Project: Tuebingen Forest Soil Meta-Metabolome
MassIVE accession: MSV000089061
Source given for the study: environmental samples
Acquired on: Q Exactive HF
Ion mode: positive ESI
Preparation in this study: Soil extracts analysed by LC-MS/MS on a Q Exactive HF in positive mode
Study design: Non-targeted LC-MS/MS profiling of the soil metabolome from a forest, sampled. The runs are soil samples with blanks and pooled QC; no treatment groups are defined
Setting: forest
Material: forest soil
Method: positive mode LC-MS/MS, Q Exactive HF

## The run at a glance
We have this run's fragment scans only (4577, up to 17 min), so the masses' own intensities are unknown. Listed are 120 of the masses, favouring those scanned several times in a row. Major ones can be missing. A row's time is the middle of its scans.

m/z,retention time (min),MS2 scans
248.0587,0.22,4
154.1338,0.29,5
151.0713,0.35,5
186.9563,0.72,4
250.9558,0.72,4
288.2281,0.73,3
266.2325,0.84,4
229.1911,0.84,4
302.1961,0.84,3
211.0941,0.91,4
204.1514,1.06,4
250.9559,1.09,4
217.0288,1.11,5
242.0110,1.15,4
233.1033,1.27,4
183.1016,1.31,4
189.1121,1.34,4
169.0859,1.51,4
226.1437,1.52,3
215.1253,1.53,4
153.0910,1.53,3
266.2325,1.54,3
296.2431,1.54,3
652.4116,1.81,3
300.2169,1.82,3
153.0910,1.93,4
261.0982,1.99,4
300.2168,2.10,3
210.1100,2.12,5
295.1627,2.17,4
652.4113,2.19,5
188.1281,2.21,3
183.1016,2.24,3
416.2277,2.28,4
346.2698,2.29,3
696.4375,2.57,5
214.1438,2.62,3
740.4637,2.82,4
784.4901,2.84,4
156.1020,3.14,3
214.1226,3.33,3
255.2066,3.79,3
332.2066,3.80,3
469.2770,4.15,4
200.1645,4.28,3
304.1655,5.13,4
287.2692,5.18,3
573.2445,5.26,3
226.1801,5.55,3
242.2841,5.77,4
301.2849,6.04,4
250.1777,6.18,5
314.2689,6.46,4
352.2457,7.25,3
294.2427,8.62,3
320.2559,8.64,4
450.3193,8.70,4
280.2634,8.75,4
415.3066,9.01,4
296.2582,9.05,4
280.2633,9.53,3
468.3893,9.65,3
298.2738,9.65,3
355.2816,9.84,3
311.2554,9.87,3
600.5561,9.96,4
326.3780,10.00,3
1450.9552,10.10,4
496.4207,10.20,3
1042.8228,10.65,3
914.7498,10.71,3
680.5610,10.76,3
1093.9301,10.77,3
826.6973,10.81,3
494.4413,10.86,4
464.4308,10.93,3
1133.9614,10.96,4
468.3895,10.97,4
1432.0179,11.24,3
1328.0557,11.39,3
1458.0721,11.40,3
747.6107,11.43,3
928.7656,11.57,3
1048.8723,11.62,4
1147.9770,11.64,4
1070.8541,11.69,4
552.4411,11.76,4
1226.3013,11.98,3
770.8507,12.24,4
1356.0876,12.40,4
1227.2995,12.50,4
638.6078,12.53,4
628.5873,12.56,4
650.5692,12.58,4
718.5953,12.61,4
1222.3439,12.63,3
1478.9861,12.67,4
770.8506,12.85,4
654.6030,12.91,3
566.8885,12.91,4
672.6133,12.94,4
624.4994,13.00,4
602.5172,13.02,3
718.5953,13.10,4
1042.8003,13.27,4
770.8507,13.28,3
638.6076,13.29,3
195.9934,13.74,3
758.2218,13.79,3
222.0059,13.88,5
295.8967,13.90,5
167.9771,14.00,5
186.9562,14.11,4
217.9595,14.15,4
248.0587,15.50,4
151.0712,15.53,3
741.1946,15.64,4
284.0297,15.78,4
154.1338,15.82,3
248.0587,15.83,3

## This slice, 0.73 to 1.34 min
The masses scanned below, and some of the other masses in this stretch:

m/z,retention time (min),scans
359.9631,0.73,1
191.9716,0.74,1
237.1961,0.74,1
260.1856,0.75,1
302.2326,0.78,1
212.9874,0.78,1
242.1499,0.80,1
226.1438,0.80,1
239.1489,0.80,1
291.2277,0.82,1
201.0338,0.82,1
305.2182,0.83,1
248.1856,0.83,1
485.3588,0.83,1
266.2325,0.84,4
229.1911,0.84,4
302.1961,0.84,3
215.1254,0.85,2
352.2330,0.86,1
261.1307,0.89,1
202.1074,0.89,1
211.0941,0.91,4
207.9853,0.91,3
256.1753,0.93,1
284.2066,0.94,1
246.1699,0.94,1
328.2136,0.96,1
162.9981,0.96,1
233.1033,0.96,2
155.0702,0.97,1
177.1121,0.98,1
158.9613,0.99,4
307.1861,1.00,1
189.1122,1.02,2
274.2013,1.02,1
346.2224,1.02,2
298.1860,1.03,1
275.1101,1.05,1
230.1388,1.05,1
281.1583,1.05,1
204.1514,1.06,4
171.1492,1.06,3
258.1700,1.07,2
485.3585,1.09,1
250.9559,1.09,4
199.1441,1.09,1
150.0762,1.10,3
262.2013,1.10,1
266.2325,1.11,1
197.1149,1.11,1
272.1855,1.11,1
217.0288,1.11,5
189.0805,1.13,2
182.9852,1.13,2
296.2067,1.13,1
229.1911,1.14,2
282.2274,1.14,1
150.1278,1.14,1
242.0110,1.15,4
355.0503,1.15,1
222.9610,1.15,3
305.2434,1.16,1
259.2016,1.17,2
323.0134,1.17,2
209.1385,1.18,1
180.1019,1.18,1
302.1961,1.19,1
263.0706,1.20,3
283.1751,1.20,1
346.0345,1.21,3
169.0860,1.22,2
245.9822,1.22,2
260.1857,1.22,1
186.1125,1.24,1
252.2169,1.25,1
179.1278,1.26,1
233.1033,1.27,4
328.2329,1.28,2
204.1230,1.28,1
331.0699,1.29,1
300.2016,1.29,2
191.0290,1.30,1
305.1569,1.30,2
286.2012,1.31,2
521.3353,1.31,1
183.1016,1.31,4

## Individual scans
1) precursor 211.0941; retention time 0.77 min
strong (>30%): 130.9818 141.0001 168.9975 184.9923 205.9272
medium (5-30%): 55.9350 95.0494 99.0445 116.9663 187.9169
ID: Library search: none. Formula: undetermined. By mass alone: 99.0445 C5H7O2+.

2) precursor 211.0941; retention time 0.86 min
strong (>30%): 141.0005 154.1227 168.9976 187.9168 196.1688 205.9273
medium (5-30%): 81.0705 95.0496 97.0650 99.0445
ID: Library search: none. Formula: undetermined. By mass alone: 99.0445 C5H7O2+, 97.0650 C6H9O+, 81.0705 C6H9+.

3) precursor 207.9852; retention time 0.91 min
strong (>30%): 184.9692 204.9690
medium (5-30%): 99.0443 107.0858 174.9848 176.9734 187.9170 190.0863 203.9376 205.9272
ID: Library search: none. Formula: undetermined.

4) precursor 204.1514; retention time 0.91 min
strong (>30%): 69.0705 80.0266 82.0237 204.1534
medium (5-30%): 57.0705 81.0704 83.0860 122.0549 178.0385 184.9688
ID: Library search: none. Formula: undetermined. By mass alone: 83.0860 C6H11+, 81.0704 C6H9+, 69.0705 C5H9+, 57.0705 C4H9+.

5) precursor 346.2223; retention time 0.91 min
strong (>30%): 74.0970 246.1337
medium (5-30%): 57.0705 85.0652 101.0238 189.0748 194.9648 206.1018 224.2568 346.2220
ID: Tentative composition C17H32NO6+. Estimated probability 0.67.
Annotated peaks:
- 57.0705: C4H9+
- 74.0970: C4H12N+
- 85.0652: C5H9O+
- 101.0238: C4H5O3+
- 246.1337: C11H20NO5+
- 346.2220: C17H32NO6+ (precursor)
Candidates for C17H31NO6 [M+H]+, with the chance of each:
- CC1(C)CC(O)CC(C)(C)N1CCOC(=O)CCC(=O)OCCO (in silico), p=8%
- COC(=O)CC(OCCN1C(C)(C)CC(O)CC1(C)C)C(=O)OC, p=5%
- not listed, p=87%

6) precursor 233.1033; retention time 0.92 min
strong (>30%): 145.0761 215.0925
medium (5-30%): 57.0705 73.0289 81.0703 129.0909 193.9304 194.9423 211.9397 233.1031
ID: Likely formula C11H12N4O2 ([M+H]+, ion C11H13N4O2+). Estimated probability 0.79.
Annotated peaks:
- 57.0705: C4H9+
- 73.0289: C3H5O2+
- 81.0703: C6H9+
- 145.0761: C9H9N2+ loss of C2H4N2O2
- 215.0925: C11H11N4O+ loss of H2O
- 233.1031: C11H13N4O2+ (precursor)

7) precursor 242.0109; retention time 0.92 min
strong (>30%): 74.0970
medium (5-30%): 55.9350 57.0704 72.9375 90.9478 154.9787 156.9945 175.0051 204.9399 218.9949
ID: Reads as iron adduct ion (FeC8H12NO4+). This scan alone may not settle the call. Estimated probability 0.86.

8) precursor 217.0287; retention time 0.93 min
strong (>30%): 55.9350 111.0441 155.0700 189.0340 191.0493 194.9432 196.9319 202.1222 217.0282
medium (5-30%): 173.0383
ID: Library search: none. Formula: undetermined. Mass differences fit CO to 189.0340. By mass alone: 111.0441 C6H7O2+.

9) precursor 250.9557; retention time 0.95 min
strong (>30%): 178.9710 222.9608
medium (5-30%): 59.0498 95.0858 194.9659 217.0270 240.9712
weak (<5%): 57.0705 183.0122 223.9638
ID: Likely inorganic or metal-containing ion. Estimated probability 0.80.

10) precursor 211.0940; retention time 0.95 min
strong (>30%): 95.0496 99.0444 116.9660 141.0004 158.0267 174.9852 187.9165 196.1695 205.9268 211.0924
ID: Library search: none. Formula: undetermined. By mass alone: 99.0444 C5H7O2+.

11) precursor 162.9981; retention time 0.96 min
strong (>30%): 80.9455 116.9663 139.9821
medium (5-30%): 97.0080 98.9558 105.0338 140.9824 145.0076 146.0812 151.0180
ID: Likely inorganic or metal-containing ion. Estimated probability 0.80.

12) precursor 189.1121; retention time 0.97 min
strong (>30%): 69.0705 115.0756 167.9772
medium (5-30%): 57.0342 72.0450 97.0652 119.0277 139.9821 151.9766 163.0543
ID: Likely formula C9H16O4 ([M+H]+, ion C9H17O4+). Estimated probability 0.84.
Annotated peaks:
- 57.0342: C3H5O+
- 69.0705: C5H9+
- 97.0652: C6H9O+ loss of C3H8O3
- 115.0756: C6H11O2+ loss of C3H6O2

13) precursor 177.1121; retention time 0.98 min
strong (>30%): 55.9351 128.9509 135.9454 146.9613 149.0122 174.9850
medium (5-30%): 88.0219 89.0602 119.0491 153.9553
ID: Tentative composition C8H17O4+. Much of the strong signal is not assigned to this ion.

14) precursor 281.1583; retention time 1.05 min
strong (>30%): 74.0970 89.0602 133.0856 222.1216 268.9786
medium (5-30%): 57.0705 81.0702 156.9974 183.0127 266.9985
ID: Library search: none. Formula: undetermined. By mass alone: 89.0602 C4H9O2+, 81.0702 C6H9+, 74.0970 C4H12N+, 57.0705 C4H9+. Often a marker: 89.0602 (polyethylene glycol unit); isomers are possible.

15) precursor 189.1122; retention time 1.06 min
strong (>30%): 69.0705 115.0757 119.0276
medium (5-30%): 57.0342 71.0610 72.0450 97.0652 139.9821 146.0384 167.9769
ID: Likely formula C9H16O4 ([M+H]+, ion C9H17O4+). Estimated probability 0.84.
Annotated peaks:
- 57.0342: C3H5O+
- 69.0705: C5H9+
- 97.0652: C6H9O+ loss of C3H8O3
- 115.0757: C6H11O2+ loss of C3H6O2

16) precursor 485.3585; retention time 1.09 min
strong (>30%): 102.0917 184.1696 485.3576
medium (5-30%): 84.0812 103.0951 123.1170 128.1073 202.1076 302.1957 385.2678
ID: [M+H]+ of C26H48N2O6; a weak lead is CC1(C)CC(OC(=O)CCC(=O)OC2CC(C)(C)N(CCO)C(C)(C)C2)CC(C)(C)N1CCO or something close to it. Estimated probability 0.52.
Annotated peaks:
- 84.0812: C5H10N+
- 102.0917: C5H12NO+
- 123.1170: C9H15+
- 128.1073: C7H14NO+
- 184.1696: C11H22NO+
- 202.1076: C9H16NO4+
- 485.3576: C26H49N2O6+ (precursor)
Candidates for C26H48N2O6 [M+H]+, with the chance of each:
- CC1(C)CC(OC(=O)CCC(=O)OC2CC(C)(C)N(CCO)C(C)(C)C2)CC(C)(C)N1CCO, p=39%
- CCON1C(C)(C)CC(OC(=O)CCC(=O)OC2CC(C)(C)N(OCC)C(C)(C)C2)CC1(C)C, p=6%
- not listed, p=55%

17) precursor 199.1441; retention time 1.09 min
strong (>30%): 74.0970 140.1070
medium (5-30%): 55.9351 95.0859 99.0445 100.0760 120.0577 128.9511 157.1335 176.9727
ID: Tentative composition C10H19N2O2+. Estimated probability 0.87.
Annotated peaks:
- 74.0970: C4H12N+
- 95.0859: C7H11+
- 99.0445: C5H7O2+
- 100.0760: C5H10NO+ loss of C5H9NO
- 120.0577: C8H8O+•
- 140.1070: C8H14NO+ loss of C2H5NO
- 157.1335: C8H17N2O+ loss of C2H2O

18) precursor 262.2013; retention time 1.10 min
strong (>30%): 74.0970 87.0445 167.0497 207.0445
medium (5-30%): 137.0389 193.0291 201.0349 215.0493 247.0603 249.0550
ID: Tentative composition C13H28NO4+. Much of the strong signal is not assigned to this ion.

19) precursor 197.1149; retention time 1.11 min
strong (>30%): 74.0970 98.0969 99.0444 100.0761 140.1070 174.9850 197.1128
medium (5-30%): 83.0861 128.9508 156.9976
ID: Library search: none. Formula: undetermined. By mass alone: 140.1070 C8H14NO+, 83.0861 C6H11+, 74.0970 C4H12N+.

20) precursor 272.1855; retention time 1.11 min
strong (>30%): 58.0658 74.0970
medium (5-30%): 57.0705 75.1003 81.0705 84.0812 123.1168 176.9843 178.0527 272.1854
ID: Likely formula C14H25NO4 ([M+H]+, ion C14H26NO4+). Estimated probability 0.84.
Annotated peaks:
- 57.0705: C4H9+
- 58.0658: C3H8N+
- 74.0970: C4H12N+
- 81.0705: C6H9+
- 84.0812: C5H10N+
- 123.1168: C9H15+
- 272.1854: C14H26NO4+ (precursor)
Candidates for C14H25NO4 [M+H]+, with the chance of each:
- CC1(C)CC(OC(=O)CCCC(=O)O)CC(C)(C)N1, p=41%
- COC(=O)CCC(=O)OC1CC(C)(C)NC(C)(C)C1, p=19%
- CC(CC(=O)OC1CC(C)(C)NC(C)(C)C1)C(=O)O, p=4%
- not listed, p=36%

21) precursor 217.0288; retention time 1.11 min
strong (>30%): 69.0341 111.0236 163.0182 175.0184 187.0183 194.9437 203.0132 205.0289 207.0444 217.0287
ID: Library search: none. Formula: undetermined. Mass differences fit CH2O to 187.0183, C2H2O to 175.0184. By mass alone: 69.0341 C4H5O+.

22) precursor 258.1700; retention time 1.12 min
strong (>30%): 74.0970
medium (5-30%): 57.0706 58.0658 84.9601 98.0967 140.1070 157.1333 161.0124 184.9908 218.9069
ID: Likely formula C13H23NO4 ([M+H]+, ion C13H24NO4+). Estimated probability 0.76.
Annotated peaks:
- 57.0706: C4H9+
- 58.0658: C3H8N+
- 74.0970: C4H12N+
- 98.0967: C6H12N+
- 140.1070: C8H14NO+

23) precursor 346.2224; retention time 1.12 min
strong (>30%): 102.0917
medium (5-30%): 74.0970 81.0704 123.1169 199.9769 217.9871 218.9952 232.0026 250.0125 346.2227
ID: Tentative composition C17H32NO6+. Estimated probability 0.58.
Annotated peaks:
- 74.0970: C4H12N+
- 81.0704: C6H9+
- 102.0917: C5H12NO+
- 123.1169: C9H15+
- 346.2227: C17H32NO6+ (precursor)

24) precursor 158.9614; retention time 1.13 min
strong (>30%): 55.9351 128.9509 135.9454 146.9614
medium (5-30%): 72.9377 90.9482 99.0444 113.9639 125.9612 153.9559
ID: Likely salt cluster ion. Estimated probability 0.80.

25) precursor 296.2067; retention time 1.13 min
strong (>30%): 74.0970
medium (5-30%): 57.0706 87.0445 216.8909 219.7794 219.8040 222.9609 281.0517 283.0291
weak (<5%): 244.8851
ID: Tentative composition C13H30NO6+. Estimated probability 0.51.
Annotated peaks:
- 57.0706: C4H9+
- 74.0970: C4H12N+
- 87.0445: C4H7O2+

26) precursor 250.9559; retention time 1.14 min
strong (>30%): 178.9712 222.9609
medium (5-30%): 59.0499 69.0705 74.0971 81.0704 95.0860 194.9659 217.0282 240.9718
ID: Likely inorganic or metal-containing ion. Estimated probability 0.80.

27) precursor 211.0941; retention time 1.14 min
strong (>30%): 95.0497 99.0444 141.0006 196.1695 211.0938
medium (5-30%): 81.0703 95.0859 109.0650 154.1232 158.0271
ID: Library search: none. Formula: undetermined. By mass alone: 99.0444 C5H7O2+, 95.0859 C7H11+, 81.0703 C6H9+.

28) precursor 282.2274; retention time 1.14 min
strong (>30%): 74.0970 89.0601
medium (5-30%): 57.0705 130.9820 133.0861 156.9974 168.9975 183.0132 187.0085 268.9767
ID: Tentative composition C13H32NO5+. This ion alone may not settle the call. Estimated probability 0.74.
Annotated peaks:
- 57.0705: C4H9+
- 74.0970: C4H12N+
- 89.0601: C4H9O2+
- 133.0861: C6H13O3+

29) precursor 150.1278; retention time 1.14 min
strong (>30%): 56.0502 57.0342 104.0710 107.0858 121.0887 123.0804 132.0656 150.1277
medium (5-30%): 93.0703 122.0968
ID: Tentative composition C10H16N+. Much of the strong signal is not assigned to this ion.

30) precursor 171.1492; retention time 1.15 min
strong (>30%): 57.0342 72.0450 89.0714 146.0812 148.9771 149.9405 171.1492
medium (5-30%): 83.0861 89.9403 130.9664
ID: Likely formula C9H18N2O ([M+H]+, ion C9H19N2O+).

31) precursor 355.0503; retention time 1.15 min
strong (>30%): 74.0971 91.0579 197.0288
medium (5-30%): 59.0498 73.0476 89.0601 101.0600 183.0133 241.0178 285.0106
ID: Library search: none. Formula: undetermined. By mass alone: 101.0600 C5H9O2+, 89.0601 C4H9O2+, 74.0971 C4H12N+, 59.0498 C3H7O+.

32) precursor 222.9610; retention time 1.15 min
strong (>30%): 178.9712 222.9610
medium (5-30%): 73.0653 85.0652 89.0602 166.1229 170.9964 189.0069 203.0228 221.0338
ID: Likely inorganic or metal-containing ion. This scan alone may not settle the call. Estimated probability 0.78.

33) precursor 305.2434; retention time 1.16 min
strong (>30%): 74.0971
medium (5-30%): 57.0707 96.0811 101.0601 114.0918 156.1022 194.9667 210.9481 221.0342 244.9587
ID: Tentative composition C15H33N2O4+. This ion alone may not settle the call. Estimated probability 0.69.
Annotated peaks:
- 57.0707: C4H9+
- 74.0971: C4H12N+
- 96.0811: C6H10N+
- 101.0601: C5H9O2+
- 114.0918: C6H12NO+
- 156.1022: C8H14NO2+

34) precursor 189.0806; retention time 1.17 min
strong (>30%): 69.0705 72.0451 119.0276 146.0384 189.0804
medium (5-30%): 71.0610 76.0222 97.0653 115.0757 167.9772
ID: Tentative composition C6H13N4OS+. The call may need more than this one scan. Estimated probability 0.82.
Annotated peaks:
- 71.0610: C3H7N2+
- 72.0451: C3H6NO+
- 76.0222: C2H6NS+
- 119.0276: C3H7N2OS+ loss of C3H6N2
- 146.0384: C4H8N3OS+ loss of C2H5N
- 189.0804: C6H13N4OS+ (precursor)
Candidates for C6H12N4OS [M+H]+, with the chance of each:
- CN(C)c1nsc(OCCN)n1 (in silico), p=10%
- not listed, p=90%

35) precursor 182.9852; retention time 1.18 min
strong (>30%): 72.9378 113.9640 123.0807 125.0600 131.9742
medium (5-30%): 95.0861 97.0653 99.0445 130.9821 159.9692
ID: Reads as iron adduct ion (FeC5H7N2O2+). This scan alone may not settle the call. Estimated probability 0.92.

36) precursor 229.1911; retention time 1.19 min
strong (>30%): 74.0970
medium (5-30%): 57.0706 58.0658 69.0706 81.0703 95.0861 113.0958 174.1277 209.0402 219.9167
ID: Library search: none. Formula candidates: C12H25N2O2+, score 0.17. By mass alone: 95.0861 C7H11+, 81.0703 C6H9+, 74.0970 C4H12N+.

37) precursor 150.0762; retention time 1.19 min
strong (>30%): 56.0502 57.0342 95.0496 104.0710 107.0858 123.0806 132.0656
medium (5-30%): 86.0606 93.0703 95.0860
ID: Likely formula C5H11NO4 ([M+H]+, ion C5H12NO4+). Much of the strong signal is not assigned to this ion.

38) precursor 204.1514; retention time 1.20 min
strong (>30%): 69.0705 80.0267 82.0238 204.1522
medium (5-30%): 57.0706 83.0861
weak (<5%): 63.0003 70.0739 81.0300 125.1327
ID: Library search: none. Formula: undetermined. By mass alone: 83.0861 C6H11+, 69.0705 C5H9+.

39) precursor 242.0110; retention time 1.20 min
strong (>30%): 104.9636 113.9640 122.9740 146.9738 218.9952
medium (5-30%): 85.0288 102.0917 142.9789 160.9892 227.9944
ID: Reads as iron adduct ion (FeC8H12NO4+). Estimated probability 0.88.

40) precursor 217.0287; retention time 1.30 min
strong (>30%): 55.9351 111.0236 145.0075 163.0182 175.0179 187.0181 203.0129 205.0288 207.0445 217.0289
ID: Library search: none. Formula: undetermined. Mass differences fit CH2O to 187.0181, C2H2O to 175.0179.

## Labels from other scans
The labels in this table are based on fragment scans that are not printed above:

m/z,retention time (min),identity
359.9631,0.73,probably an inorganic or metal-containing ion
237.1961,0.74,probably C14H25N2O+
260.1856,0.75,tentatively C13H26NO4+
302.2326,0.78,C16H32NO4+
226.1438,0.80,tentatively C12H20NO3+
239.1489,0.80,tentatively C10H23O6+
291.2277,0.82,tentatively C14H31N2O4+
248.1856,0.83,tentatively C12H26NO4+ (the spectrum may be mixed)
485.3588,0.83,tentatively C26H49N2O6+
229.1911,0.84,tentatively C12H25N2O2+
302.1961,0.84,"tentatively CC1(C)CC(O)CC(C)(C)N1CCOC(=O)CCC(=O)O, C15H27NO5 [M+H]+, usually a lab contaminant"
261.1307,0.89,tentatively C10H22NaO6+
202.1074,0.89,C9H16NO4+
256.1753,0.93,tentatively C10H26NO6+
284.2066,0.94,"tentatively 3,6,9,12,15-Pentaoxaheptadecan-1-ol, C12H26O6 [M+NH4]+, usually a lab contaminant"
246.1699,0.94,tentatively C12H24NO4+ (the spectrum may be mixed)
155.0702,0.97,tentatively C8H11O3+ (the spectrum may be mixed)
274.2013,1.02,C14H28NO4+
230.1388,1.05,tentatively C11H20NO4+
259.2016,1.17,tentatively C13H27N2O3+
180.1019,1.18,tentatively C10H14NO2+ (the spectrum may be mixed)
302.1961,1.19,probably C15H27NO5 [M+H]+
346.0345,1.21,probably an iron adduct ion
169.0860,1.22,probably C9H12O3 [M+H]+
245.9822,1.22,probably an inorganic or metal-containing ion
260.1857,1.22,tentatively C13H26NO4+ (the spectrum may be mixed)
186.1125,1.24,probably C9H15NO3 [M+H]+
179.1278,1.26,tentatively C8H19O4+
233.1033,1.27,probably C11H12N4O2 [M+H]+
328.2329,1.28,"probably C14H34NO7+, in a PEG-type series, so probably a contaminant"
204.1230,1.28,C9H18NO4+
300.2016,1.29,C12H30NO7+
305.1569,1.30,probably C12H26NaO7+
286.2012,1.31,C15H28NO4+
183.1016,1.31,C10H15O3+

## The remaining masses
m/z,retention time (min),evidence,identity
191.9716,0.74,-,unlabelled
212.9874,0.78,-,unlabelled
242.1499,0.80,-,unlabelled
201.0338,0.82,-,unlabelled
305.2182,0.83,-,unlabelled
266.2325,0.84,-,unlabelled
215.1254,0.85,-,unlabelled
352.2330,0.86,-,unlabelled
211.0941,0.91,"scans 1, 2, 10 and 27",unlabelled
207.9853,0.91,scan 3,unlabelled
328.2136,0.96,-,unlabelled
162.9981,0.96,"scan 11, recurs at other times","probably an inorganic or metal-containing ion (perhaps background, or a peak's tail)"
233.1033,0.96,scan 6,probably C11H12N4O2 [M+H]+
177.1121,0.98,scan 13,tentatively C8H17O4+ (the spectrum may be mixed)
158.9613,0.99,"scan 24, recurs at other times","probably a salt cluster ion (perhaps background, or a peak's tail)"
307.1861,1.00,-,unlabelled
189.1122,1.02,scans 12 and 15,probably C9H16O4 [M+H]+
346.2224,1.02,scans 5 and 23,tentatively C17H32NO6+
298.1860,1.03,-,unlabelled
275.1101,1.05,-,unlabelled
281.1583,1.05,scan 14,unlabelled
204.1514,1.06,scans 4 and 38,unlabelled
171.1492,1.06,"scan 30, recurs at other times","probably C9H18N2O [M+H]+ (perhaps background, or a peak's tail)"
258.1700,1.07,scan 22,probably C13H23NO4 [M+H]+
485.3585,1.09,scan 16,"tentatively CC1(C)CC(OC(=O)CCC(=O)OC2CC(C)(C)N(CCO)C(C)(C)C2)CC(C)(C)N1CCO or an isomer, C26H48N2O6 [M+H]+, usually a lab contaminant"
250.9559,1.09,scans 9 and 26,probably an inorganic or metal-containing ion
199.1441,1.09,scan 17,tentatively C10H19N2O2+
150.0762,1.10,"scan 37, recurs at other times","probably C5H11NO4 [M+H]+ (the spectrum may be mixed) (perhaps background, or a peak's tail)"
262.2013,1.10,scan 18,tentatively C13H28NO4+ (the spectrum may be mixed)
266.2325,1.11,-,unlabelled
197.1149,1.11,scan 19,unlabelled
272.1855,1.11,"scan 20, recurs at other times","probably C14H25NO4 [M+H]+ (perhaps background, or a peak's tail)"
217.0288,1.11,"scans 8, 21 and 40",unlabelled
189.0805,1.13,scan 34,tentatively C6H13N4OS+
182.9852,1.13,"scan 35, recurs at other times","probably an iron adduct ion (perhaps background, or a peak's tail)"
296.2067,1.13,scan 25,tentatively C13H30NO6+
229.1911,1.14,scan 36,unlabelled
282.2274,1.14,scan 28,tentatively C13H32NO5+
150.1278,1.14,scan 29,tentatively C10H16N+ (the spectrum may be mixed)
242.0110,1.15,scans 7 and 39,probably an iron adduct ion
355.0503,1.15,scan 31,unlabelled
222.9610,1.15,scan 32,probably an inorganic or metal-containing ion
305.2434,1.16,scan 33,tentatively C15H33N2O4+
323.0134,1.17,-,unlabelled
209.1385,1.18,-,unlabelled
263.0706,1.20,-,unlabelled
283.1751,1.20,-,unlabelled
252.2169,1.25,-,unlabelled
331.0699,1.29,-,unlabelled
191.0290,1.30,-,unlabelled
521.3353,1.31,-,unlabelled